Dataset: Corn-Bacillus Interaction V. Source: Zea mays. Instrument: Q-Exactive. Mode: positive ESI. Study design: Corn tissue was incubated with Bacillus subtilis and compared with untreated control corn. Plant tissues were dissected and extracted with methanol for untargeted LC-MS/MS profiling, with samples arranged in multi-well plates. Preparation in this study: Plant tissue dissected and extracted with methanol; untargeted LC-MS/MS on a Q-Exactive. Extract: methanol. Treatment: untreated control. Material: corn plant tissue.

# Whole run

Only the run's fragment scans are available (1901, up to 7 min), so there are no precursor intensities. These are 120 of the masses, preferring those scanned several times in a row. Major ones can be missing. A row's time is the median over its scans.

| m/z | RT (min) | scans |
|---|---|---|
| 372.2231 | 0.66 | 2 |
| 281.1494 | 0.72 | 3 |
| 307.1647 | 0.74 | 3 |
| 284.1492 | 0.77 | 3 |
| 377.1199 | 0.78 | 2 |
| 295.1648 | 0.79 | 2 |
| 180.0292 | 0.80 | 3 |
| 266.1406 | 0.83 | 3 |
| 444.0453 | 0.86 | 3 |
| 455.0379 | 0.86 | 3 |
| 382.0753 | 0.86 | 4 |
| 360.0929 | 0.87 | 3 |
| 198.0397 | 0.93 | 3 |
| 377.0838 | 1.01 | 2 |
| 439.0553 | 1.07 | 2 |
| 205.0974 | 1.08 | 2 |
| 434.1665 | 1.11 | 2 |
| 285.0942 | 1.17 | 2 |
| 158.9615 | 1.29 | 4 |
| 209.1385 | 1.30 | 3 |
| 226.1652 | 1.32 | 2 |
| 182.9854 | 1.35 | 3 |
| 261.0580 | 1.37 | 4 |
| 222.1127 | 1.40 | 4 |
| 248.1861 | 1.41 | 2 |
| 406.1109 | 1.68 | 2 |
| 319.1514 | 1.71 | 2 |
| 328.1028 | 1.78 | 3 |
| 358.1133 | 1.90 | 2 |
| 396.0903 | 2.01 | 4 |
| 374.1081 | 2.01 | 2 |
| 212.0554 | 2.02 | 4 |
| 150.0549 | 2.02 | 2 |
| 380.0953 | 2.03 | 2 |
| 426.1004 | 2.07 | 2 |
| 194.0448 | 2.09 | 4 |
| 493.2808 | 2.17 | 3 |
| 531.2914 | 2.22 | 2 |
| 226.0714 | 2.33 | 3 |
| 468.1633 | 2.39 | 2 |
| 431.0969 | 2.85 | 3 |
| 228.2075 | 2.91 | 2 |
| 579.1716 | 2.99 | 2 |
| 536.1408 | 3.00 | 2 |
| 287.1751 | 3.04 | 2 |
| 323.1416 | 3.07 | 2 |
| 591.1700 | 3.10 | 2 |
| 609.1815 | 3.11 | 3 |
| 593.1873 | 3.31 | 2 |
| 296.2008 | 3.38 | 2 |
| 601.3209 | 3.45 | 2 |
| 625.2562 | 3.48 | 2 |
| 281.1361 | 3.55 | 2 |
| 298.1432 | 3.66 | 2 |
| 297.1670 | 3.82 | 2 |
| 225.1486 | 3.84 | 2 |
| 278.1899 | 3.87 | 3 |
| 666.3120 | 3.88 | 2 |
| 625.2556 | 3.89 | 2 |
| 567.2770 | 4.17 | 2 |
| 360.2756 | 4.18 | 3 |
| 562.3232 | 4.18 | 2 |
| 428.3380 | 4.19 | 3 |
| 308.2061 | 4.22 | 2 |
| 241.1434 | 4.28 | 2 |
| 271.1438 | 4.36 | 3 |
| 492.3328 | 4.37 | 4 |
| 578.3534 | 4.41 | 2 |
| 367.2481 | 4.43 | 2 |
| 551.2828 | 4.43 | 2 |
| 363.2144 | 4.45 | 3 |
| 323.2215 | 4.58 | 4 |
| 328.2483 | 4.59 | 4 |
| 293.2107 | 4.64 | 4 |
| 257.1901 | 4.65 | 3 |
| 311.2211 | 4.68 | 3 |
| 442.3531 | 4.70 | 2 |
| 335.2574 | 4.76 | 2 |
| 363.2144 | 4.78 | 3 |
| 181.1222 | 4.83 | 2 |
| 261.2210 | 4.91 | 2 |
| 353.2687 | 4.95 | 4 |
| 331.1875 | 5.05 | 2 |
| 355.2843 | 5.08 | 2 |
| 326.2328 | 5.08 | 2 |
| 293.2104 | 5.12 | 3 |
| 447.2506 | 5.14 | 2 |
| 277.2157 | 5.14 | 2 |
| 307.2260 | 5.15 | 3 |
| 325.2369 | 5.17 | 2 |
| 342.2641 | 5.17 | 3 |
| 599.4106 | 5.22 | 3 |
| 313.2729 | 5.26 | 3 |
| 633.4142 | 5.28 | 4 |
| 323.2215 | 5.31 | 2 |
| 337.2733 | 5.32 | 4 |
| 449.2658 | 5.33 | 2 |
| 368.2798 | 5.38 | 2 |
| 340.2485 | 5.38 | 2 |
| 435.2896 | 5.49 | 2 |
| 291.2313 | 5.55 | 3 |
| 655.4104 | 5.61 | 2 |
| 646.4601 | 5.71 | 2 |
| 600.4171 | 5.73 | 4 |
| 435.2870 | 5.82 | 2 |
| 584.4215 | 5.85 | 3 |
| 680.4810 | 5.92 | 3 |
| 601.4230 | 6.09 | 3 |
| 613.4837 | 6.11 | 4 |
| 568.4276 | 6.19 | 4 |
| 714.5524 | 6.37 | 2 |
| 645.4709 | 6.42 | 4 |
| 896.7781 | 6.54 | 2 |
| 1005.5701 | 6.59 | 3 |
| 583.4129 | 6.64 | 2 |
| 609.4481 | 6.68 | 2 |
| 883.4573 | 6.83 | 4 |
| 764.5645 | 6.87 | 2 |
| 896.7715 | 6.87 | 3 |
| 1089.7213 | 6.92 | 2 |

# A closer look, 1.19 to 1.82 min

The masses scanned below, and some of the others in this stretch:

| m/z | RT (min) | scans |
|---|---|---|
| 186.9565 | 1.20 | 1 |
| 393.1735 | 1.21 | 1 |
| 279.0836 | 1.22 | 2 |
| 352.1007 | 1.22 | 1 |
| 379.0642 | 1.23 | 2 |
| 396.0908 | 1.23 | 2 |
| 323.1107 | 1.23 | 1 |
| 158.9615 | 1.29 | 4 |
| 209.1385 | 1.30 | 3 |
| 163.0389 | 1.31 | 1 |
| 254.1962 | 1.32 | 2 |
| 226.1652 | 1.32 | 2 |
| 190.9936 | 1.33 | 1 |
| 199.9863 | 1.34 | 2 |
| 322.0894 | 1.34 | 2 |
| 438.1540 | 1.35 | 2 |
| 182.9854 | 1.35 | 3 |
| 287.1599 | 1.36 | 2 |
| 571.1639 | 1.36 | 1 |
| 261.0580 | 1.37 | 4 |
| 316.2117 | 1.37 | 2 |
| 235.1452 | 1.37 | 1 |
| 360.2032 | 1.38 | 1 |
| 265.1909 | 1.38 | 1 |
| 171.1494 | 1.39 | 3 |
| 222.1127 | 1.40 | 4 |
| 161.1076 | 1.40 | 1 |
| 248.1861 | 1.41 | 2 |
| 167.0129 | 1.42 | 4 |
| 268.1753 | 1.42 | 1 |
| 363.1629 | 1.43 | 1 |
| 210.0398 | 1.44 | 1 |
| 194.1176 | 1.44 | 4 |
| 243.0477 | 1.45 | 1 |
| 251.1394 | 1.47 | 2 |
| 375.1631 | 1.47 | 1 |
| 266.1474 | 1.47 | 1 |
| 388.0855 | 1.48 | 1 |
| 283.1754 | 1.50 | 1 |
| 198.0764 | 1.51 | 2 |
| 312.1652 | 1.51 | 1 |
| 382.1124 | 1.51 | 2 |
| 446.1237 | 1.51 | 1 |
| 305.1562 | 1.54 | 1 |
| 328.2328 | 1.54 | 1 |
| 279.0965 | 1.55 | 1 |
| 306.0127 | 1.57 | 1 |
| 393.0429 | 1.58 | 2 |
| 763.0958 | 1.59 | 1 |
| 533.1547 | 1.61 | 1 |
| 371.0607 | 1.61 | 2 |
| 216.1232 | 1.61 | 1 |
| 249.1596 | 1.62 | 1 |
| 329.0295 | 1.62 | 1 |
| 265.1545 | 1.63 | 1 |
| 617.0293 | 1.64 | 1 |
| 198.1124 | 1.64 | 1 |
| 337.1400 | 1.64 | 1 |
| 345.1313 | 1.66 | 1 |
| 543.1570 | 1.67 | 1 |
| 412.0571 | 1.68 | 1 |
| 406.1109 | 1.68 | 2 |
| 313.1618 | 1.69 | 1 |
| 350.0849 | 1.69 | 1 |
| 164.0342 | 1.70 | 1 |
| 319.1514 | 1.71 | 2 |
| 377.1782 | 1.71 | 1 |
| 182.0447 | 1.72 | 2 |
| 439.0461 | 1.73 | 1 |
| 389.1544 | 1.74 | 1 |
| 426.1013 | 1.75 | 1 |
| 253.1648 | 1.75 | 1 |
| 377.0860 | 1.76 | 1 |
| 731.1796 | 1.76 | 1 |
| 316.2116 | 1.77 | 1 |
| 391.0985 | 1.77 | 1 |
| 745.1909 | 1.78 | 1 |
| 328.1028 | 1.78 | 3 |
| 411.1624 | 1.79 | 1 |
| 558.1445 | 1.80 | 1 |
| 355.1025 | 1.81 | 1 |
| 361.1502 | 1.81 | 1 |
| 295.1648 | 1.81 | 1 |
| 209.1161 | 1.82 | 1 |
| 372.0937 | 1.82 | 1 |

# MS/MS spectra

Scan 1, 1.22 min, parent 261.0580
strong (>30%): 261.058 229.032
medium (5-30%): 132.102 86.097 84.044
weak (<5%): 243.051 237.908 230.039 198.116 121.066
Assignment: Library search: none. Formula: undetermined. Losses from the precursor: CH4O to 229.032. Low-mass fragments fit 84.044 C4H6NO+.

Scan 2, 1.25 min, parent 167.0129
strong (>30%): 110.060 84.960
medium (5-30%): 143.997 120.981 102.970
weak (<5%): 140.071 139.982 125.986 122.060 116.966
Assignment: Reads as calcium adduct ion (CaC5H7N2O2+). Estimated probability 0.83.

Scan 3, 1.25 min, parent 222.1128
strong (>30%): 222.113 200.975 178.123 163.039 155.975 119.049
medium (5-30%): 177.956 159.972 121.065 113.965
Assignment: The ion is C12H16NO3+.

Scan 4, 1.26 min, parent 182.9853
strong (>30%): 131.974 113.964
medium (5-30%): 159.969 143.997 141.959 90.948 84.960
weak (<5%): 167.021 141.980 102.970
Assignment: Reads as inorganic or metal-containing ion. Estimated probability 0.80.

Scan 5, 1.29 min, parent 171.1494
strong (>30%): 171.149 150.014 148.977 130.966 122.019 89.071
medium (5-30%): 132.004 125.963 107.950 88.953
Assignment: Tentative composition C9H19N2O+. This scan alone may not settle the call. Much of the strong signal is not assigned to this ion.

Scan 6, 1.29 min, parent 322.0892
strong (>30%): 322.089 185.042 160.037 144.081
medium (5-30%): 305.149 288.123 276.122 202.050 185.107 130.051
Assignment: Likely formula C13H17NO7 ([M+Na]+, ion C13H17NNaO7+). This scan alone may not settle the call. Estimated probability 0.92.
Fragment ions:
144.081: C10H10N+
160.037: C7H7NNaO2+
185.042: C6H10NaO5+
202.050: C11H8NO3+
322.089: C13H17NNaO7+ precursor
Structure candidates for C13H17NO7 [M+Na]+, most likely first:
0.32 anthraniloyl-O-glucose, Nc1ccccc1C(=O)OC1OC(CO)C(O)C(O)C1O
0.07 O=C(O)c1ccccc1NC1OC(CO)C(O)C(O)C1O
0.61 other

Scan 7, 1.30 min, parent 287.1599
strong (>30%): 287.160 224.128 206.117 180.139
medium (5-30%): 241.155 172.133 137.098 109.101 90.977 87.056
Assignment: Likely formula C13H22N2O5 ([M+H]+, ion C13H23N2O5+). This scan alone may not settle the call. Estimated probability 0.70.
Fragment ions:
87.056: C3H7N2O+
109.101: C8H13+
172.133: C9H18NO2+
180.139: C11H18NO+
206.117: C12H16NO2+
224.128: C12H18NO3+
241.155: C12H21N2O3+
287.160: C13H23N2O5+ precursor

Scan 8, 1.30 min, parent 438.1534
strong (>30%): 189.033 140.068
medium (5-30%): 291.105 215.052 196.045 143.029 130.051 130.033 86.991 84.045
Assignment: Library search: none. Formula: undetermined. Low-mass fragments fit 84.045 C4H6NO+.

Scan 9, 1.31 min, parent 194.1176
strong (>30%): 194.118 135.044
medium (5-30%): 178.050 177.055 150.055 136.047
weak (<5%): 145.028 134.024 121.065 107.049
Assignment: Likely formula C11H15NO2 ([M+H]+, ion C11H16NO2+). Estimated probability 0.71.
Fragment ions:
107.049: C7H7O+
121.065: C8H9O+
135.044: C8H7O2+
150.055: C8H8NO2+
194.118: C11H16NO2+ precursor

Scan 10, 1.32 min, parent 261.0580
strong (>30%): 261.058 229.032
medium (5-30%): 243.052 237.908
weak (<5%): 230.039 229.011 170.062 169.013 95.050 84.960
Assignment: Likely formula C8H14O8 ([M+Na]+, ion C8H14NaO8+). Estimated probability 0.77.
Fragment ions:
95.050: C6H7O+
169.013: C7H5O5+
229.032: C7H10NaO7+
261.058: C8H14NaO8+ precursor
Structure candidates for C8H14O8 [M+Na]+, most likely first:
0.15 COC1(C(=O)O)OC(CO)C(O)C(O)C1O
0.05 COC(C(O)C(=O)O)C(OC)C(O)C(=O)O (in silico)
0.80 other

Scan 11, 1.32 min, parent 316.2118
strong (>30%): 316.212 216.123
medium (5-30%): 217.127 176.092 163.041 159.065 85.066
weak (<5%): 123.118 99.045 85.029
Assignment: Tentatively COC(=O)CCC(=O)OCCN1C(C)(C)CC(O)CC1(C)C (C16H29NO5, [M+H]+). Estimated probability 0.63.
Fragment ions:
85.029: C4H5O2+
85.066: C5H9O+
99.045: C5H7O2+
159.065: C7H11O4+
176.092: C7H14NO4+
216.123: C10H18NO4+
316.212: C16H30NO5+ precursor
Structure candidates for C16H29NO5 [M+H]+, most likely first:
0.63 COC(=O)CCC(=O)OCCN1C(C)(C)CC(O)CC1(C)C
0.06 C=C(CC(=O)OC)OOCCN1C(C)(C)CC(O)CC1(C)C
0.03 COC(=O)CCC(=O)OCCN1C(C)(C)CCC(O)C1(C)C
0.28 other

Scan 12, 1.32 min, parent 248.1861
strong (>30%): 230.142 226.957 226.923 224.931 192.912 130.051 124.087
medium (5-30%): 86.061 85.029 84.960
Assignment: Tentative composition C12H26NO4+. The call may need more than this one scan.

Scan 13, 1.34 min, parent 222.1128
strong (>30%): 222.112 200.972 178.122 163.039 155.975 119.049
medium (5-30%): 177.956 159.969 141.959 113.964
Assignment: The ion is C12H16NO3+.

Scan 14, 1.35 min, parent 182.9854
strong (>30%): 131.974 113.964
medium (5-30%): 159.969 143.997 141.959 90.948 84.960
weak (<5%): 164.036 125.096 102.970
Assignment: Reads as inorganic or metal-containing ion. Estimated probability 0.80.

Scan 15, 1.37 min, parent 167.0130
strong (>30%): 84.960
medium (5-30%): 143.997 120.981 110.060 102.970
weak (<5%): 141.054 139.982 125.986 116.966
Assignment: Reads as inorganic or metal-containing ion. Estimated probability 0.80.

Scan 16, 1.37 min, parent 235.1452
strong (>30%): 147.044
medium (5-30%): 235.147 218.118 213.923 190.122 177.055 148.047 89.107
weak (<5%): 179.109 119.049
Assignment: Tentative: Coumaroyl putrescin (C13H18N2O2, [M+H]+), NCCCCNC(=O)C=Cc1ccc(O)cc1, or a close isomer. Class: Cinnamic acids and derivatives.
Fragment ions:
89.107: C4H13N2+
119.049: C8H7O+
147.044: C9H7O2+
218.118: C13H16NO2+

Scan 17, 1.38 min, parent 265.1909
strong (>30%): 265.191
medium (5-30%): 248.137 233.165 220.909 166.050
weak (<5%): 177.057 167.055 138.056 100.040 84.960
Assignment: Tentative composition C15H25N2O2+. This scan alone may not settle the call.

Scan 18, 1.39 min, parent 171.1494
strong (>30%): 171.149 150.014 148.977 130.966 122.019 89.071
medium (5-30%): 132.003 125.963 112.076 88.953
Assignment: Tentative composition C9H19N2O+. This scan alone may not settle the call. Much of the strong signal is not assigned to this ion.

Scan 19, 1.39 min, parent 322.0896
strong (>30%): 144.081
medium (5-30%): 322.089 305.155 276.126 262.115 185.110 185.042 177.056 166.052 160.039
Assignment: Likely formula C13H17NO7 ([M+Na]+, ion C13H17NNaO7+). This scan alone may not settle the call. Estimated probability 0.92.
Fragment ions:
144.081: C10H10N+
160.039: C9H6NO2+
177.056: C13H7N+•
185.042: C6H10NaO5+
322.089: C13H17NNaO7+ precursor
Structure candidates for C13H17NO7 [M+Na]+, most likely first:
0.32 anthraniloyl-O-glucose, Nc1ccccc1C(=O)OC1OC(CO)C(O)C(O)C1O
0.07 O=C(O)c1ccccc1NC1OC(CO)C(O)C(O)C1O
0.61 other

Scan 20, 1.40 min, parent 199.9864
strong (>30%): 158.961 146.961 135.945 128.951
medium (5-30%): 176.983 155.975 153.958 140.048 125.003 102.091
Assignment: Reads as inorganic or metal-containing ion. Estimated probability 0.80.

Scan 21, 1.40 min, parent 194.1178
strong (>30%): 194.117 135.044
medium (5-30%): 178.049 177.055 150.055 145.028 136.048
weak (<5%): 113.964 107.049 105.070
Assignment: Likely formula C11H15NO2 ([M+H]+, ion C11H16NO2+). Estimated probability 0.70.
Fragment ions:
105.070: C8H9+
107.049: C7H7O+
135.044: C8H7O2+
150.055: C8H8NO2+
194.117: C11H16NO2+ precursor

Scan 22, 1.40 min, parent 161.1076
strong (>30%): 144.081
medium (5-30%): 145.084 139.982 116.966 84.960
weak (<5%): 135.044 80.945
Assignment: Likely formula C10H12N2 ([M+H]+, ion C10H13N2+). Estimated probability 0.98. Likely class: Indoles and derivatives.
Fragment ions:
144.081: C10H10N+
Structure candidates for C10H12N2 [M+H]+, most likely first:
0.38 Tryptamine, NCCc1c[nH]c2ccccc12
0.03 1-(1H-indol-3-yl)ethanamine, CC(N)c1c[nH]c2ccccc12
0.59 other

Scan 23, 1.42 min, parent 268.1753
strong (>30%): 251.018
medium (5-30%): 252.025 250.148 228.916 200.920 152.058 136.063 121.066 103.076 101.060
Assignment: Tentative composition C11H26NO6+. The call may need more than this one scan. Much of the strong signal is not assigned to this ion.

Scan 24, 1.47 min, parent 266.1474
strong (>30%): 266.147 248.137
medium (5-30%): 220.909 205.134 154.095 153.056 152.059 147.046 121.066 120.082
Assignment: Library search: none. Formula: undetermined. Losses from the precursor: H2O to 248.137.

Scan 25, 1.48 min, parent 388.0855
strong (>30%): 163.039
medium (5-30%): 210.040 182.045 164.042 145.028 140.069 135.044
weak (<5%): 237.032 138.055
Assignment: Likely formula C15H17NO11 ([M+H]+, ion C15H18NO11+). Estimated probability 0.75.
Fragment ions:
135.044: C8H7O2+
138.055: C7H8NO2+
145.028: C9H5O2+
163.039: C9H7O3+
182.045: C8H8NO4+
210.040: C9H8NO5+
Structure candidates, most likely first:
0.07 O=C(C=Cc1ccc(O)c(O)c1)OC(C(=O)O)C(O)C(O)C(O)C(=O)NO as [M+H]+ (in silico)
0.05 2-O-Caffeoylhydroxycitric acid, O=C(O)CC(O)(C(=O)O)C(OC(=O)C=Cc1ccc(O)c(O)c1)C(=O)O as [M+NH4]+
0.88 other

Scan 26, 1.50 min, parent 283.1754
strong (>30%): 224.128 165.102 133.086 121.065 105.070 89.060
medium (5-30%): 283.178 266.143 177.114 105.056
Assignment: Likely Hexaethylene glycol, OCCOCCOCCOCCOCCOCCO (C12H26O7, [M+H]+). Estimated probability 0.78. Likely class: Organooxygen compounds.
Fragment ions:
89.060: C4H9O2+ from *CCOCCO
105.070: C8H9+
121.065: C8H9O+
133.086: C6H13O3+ from *CCOCCOCCO
283.178: C12H27O7+ precursor
Structure candidates for C12H26O7 [M+H]+, most likely first:
0.78 Hexaethylene glycol, OCCOCCOCCOCCOCCOCCO
0.22 other

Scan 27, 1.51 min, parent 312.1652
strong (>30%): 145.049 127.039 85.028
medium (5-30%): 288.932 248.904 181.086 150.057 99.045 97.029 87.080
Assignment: Likely formula C12H22O8 ([M+NH4]+, ion C12H26NO8+). Estimated probability 0.96.
Fragment ions:
85.028: C4H5O2+
87.080: C5H11O+
97.029: C5H5O2+
99.045: C5H7O2+
127.039: C6H7O3+
145.049: C6H9O4+
181.086: C10H13O3+

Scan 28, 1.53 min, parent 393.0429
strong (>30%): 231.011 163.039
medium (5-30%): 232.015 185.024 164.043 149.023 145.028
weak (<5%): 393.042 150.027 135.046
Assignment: Tentatively 2-O-Caffeoylhydroxycitric acid, O=C(O)CC(O)(C(=O)O)C(OC(=O)C=Cc1ccc(O)c(O)c1)C(=O)O (C15H14O11, [M+Na]+). Estimated probability 0.59.
Fragment ions:
145.028: C9H5O2+
149.023: C8H5O3+
163.039: C9H7O3+
231.011: C6H8NaO8+
393.042: C15H14NaO11+ precursor
Structure candidates for C15H14O11 [M+Na]+, most likely first:
0.59 2-O-Caffeoylhydroxycitric acid, O=C(O)CC(O)(C(=O)O)C(OC(=O)C=Cc1ccc(O)c(O)c1)C(=O)O
0.41 other

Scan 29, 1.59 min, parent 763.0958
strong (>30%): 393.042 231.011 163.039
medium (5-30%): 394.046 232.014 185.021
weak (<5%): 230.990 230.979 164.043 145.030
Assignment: Appears at about the same time as scan 28, and the two masses fit one molecule, C15H14O11, as [M+Na]+ there and [2M+Na]+ here. The ion is then C30H28NaO22+.
Fragment ions:
163.039: C9H7O3+
185.021: C9H6NaO3+
231.011: C6H8NaO8+
393.042: C15H14NaO11+

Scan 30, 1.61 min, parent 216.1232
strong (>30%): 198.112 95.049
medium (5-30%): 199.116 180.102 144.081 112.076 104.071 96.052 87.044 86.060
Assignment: Likely formula C10H17NO4 ([M+H]+, ion C10H18NO4+). Estimated probability 0.97. Likely class: Carboxylic acids and derivatives.
Fragment ions:
86.060: C4H8NO+
87.044: C4H7O2+
95.049: C6H7O+
104.071: C4H10NO2+
112.076: C6H10NO+
144.081: C10H10N+
180.102: C10H14NO2+
198.112: C10H16NO3+
Structure candidates for C10H17NO4 [M+H]+, most likely first:
0.18 CC=CC(O)CC(=O)NCCCC(=O)O (in silico)
0.03 Fuscoatramide, CC(=CC(=O)NCCCC(=O)O)CCO
0.79 other

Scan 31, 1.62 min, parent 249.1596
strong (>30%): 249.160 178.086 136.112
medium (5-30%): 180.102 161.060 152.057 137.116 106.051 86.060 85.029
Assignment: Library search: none. Tentative formulas, best first: C14H21N2O2+, score 0.84. If right, neutral C14H20N2O2, [M+H]+. Under C14H21N2O2+: assigned product ions: 180.102 C10H14NO2+, 178.086 C10H12NO2+, 161.060 C10H9O2+, 136.112 C9H14N+, 86.060 C4H8NO+, 85.029 C4H5O2+.

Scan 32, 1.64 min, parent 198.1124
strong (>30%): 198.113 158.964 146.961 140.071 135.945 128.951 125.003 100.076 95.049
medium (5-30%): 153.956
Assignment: The ion is C10H16NO3+. This ion alone may not settle the call. Much of the strong signal is not assigned to this ion.

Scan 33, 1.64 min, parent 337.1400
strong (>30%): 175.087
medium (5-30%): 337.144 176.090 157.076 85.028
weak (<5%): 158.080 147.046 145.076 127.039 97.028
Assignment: Likely formula C16H20N2O6 ([M+H]+, ion C16H21N2O6+). Estimated probability 0.97.
Fragment ions:
85.028: C4H5O2+
145.076: C9H9N2+
157.076: C10H9N2+
175.087: C10H11N2O+

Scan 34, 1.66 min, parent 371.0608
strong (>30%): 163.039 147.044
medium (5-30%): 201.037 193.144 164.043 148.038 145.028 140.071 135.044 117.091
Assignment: Elutes with scan 28, and the two masses fit one molecule, C15H14O11, as [M+Na]+ there and [M+H]+ here. So this ion is probably C15H15O11+.
Fragment ions:
135.044: C8H7O2+
145.028: C9H5O2+
147.044: C9H7O2+
163.039: C9H7O3+
Structure candidates for C15H14O11 [M+H]+, most likely first:
0.27 2-O-Caffeoylhydroxycitric acid, O=C(O)CC(O)(C(=O)O)C(OC(=O)C=Cc1ccc(O)c(O)c1)C(=O)O
0.73 other

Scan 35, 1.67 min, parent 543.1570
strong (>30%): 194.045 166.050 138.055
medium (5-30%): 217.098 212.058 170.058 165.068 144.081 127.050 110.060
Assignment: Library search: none. Formula: undetermined. Low-mass fragments fit 144.081 C10H10N+, 127.050 C5H7N2O2+.

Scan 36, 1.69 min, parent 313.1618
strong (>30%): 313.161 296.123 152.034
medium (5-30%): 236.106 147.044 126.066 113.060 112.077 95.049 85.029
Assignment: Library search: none. Formula: undetermined. Low-mass fragments fit 85.029 C4H5O2+.

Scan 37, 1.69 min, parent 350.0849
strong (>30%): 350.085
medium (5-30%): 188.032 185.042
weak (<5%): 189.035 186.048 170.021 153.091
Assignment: Likely formula C14H17NO8 ([M+Na]+, ion C14H17NNaO8+). Estimated probability 0.99.
Fragment ions:
153.091: C9H13O2+
170.021: C8H5NNaO2+
185.042: C6H10NaO5+
188.032: C8H7NNaO3+
350.085: C14H17NNaO8+ precursor
Structure candidates for C14H17NO8 [M+Na]+, most likely first:
0.34 HBOA + O-Hex, O=C1Nc2ccccc2OC1OC1OC(CO)C(O)C(O)C1O
0.05 O=C1Oc2ccccc2NC1OC1OC(CO)C(O)C(O)C1O
0.61 other

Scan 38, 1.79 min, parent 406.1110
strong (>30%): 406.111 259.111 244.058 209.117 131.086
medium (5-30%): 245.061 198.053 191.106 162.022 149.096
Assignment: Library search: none. Formula: undetermined. Losses from the precursor: C6H10O5 to 244.058. Low-mass fragments fit 131.086 C10H11+.

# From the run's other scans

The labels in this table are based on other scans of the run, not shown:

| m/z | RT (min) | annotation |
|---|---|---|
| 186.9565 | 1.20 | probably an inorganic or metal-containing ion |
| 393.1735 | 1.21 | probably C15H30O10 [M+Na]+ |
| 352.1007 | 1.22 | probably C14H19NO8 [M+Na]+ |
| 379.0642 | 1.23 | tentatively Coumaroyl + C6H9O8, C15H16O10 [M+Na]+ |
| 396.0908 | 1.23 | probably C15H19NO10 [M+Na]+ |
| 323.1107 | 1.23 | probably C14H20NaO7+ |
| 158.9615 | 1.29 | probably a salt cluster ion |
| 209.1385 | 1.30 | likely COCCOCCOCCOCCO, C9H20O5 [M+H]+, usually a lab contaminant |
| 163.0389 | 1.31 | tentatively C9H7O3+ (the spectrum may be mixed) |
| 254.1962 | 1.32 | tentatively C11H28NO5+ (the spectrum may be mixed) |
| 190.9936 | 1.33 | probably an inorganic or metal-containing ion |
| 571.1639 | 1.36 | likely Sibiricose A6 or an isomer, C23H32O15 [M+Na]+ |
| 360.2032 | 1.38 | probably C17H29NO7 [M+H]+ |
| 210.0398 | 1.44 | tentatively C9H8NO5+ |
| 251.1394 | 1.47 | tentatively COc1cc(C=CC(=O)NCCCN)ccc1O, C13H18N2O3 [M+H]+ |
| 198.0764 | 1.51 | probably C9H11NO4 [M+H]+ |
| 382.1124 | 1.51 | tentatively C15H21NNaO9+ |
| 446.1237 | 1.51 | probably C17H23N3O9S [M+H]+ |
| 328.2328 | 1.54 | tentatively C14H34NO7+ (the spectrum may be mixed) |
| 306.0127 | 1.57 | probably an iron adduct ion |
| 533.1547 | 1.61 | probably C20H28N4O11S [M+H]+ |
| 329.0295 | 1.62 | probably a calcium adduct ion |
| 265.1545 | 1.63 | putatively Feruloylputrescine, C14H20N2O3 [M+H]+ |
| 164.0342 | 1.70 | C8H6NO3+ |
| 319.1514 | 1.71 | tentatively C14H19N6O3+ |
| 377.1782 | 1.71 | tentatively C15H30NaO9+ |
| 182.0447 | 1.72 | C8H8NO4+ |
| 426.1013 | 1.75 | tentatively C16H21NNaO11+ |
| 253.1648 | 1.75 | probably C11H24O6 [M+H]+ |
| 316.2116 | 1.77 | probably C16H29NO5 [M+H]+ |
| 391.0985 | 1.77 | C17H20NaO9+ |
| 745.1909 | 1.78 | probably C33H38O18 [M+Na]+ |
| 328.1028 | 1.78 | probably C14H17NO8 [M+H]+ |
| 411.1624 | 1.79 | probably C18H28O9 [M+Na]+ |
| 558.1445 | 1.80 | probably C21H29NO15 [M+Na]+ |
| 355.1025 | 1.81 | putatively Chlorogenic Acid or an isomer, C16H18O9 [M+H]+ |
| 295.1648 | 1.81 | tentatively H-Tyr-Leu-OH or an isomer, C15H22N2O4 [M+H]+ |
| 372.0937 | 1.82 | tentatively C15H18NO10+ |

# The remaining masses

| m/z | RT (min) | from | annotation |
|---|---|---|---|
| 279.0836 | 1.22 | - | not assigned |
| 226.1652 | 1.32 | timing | probably [M+NH4]+ of the molecule that gives 209.1385 (likely COCCOCCOCCOCCO), usually a lab contaminant |
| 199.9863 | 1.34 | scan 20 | probably an inorganic or metal-containing ion |
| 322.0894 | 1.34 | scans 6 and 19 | probably C13H17NO7 [M+Na]+ |
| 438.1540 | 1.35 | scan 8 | not assigned |
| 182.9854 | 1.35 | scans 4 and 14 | probably an inorganic or metal-containing ion |
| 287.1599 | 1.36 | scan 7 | probably C13H22N2O5 [M+H]+ |
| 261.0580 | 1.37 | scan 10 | probably C8H14O8 [M+Na]+ |
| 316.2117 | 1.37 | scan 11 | tentatively COC(=O)CCC(=O)OCCN1C(C)(C)CC(O)CC1(C)C, C16H29NO5 [M+H]+, usually a lab contaminant |
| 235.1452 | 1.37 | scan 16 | tentatively Coumaroyl putrescin or an isomer, C13H18N2O2 [M+H]+ |
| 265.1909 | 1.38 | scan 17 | tentatively C15H25N2O2+ |
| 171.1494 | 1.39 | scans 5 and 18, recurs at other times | tentatively C9H19N2O+ (the spectrum may be mixed) (perhaps background, or a peak's tail) |
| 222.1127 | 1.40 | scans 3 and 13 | probably C12H16NO3+ |
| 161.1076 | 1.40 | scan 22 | probably C10H12N2 [M+H]+ |
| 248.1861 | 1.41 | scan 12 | tentatively C12H26NO4+ |
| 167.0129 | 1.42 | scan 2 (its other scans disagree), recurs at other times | probably a calcium adduct ion (perhaps background, or a peak's tail) |
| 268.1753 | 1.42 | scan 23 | tentatively C11H26NO6+ (the spectrum may be mixed) |
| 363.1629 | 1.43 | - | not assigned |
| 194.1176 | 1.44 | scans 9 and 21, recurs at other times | probably C11H15NO2 [M+H]+ (perhaps background, or a peak's tail) |
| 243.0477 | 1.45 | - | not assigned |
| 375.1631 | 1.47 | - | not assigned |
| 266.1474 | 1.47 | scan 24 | not assigned |
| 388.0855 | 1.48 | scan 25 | probably C15H17NO11 [M+H]+ |
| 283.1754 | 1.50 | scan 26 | likely Hexaethylene glycol, C12H26O7 [M+H]+, usually a lab contaminant |
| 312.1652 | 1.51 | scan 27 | probably C12H22O8 [M+NH4]+ |
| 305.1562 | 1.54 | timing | probably [M+Na]+ of the molecule that gives 283.1754 (likely Hexaethylene glycol), usually a lab contaminant |
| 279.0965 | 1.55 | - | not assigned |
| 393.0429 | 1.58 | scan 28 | tentatively 2-O-Caffeoylhydroxycitric acid, C15H14O11 [M+Na]+ |
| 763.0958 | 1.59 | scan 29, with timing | probably [2M+Na]+ of the molecule that gives 393.0429 (tentatively 2-O-Caffeoylhydroxycitric acid) |
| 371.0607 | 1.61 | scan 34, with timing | probably [M+H]+ of the molecule that gives 393.0429 (tentatively 2-O-Caffeoylhydroxycitric acid) |
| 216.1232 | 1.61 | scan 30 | probably C10H17NO4 [M+H]+ |
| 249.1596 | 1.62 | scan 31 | not assigned |
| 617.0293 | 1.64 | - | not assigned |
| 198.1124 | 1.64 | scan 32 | probably C10H16NO3+ (the spectrum may be mixed) |
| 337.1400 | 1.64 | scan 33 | probably C16H20N2O6 [M+H]+ |
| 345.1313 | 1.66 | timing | probably [M+NH4]+ of the molecule that gives 350.0849 (C14H17NO8) |
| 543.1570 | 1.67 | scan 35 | not assigned |
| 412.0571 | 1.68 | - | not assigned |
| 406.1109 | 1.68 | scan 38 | not assigned |
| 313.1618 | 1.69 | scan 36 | not assigned |
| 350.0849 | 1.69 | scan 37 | probably C14H17NO8 [M+Na]+ |
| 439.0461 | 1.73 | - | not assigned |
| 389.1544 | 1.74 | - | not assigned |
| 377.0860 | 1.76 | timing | probably [M+Na]+ of the molecule that gives 355.1025 (putatively Chlorogenic Acid or an isomer) |
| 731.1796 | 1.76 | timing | probably [2M+Na]+ of the molecule that gives 355.1025 (putatively Chlorogenic Acid or an isomer) |
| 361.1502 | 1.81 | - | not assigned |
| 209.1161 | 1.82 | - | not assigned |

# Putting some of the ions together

- At 1.30 min, 2 masses probably come from one molecule, likely COCCOCCOCCOCCO (C9H20O5), usually a lab contaminant: 209.1385 [M+H]+ and 226.1652 [M+NH4]+.
- At 1.50 min, 2 masses probably come from one molecule, likely Hexaethylene glycol (C12H26O7), usually a lab contaminant: 283.1754 [M+H]+ and 305.1562 [M+Na]+.
- At 1.58 min, 3 masses probably come from one molecule, tentatively 2-O-Caffeoylhydroxycitric acid (C15H14O11): 393.0429 [M+Na]+, 371.0607 [M+H]+ and 763.0958 [2M+Na]+.
- At 1.69 min, 2 masses probably come from one molecule, C14H17NO8: 350.0849 [M+Na]+ and 345.1313 [M+NH4]+.
- At 1.81 min, 3 masses probably come from one molecule, putatively Chlorogenic Acid or an isomer (C16H18O9): 355.1025 [M+H]+, 377.0860 [M+Na]+ and 731.1796 [2M+Na]+.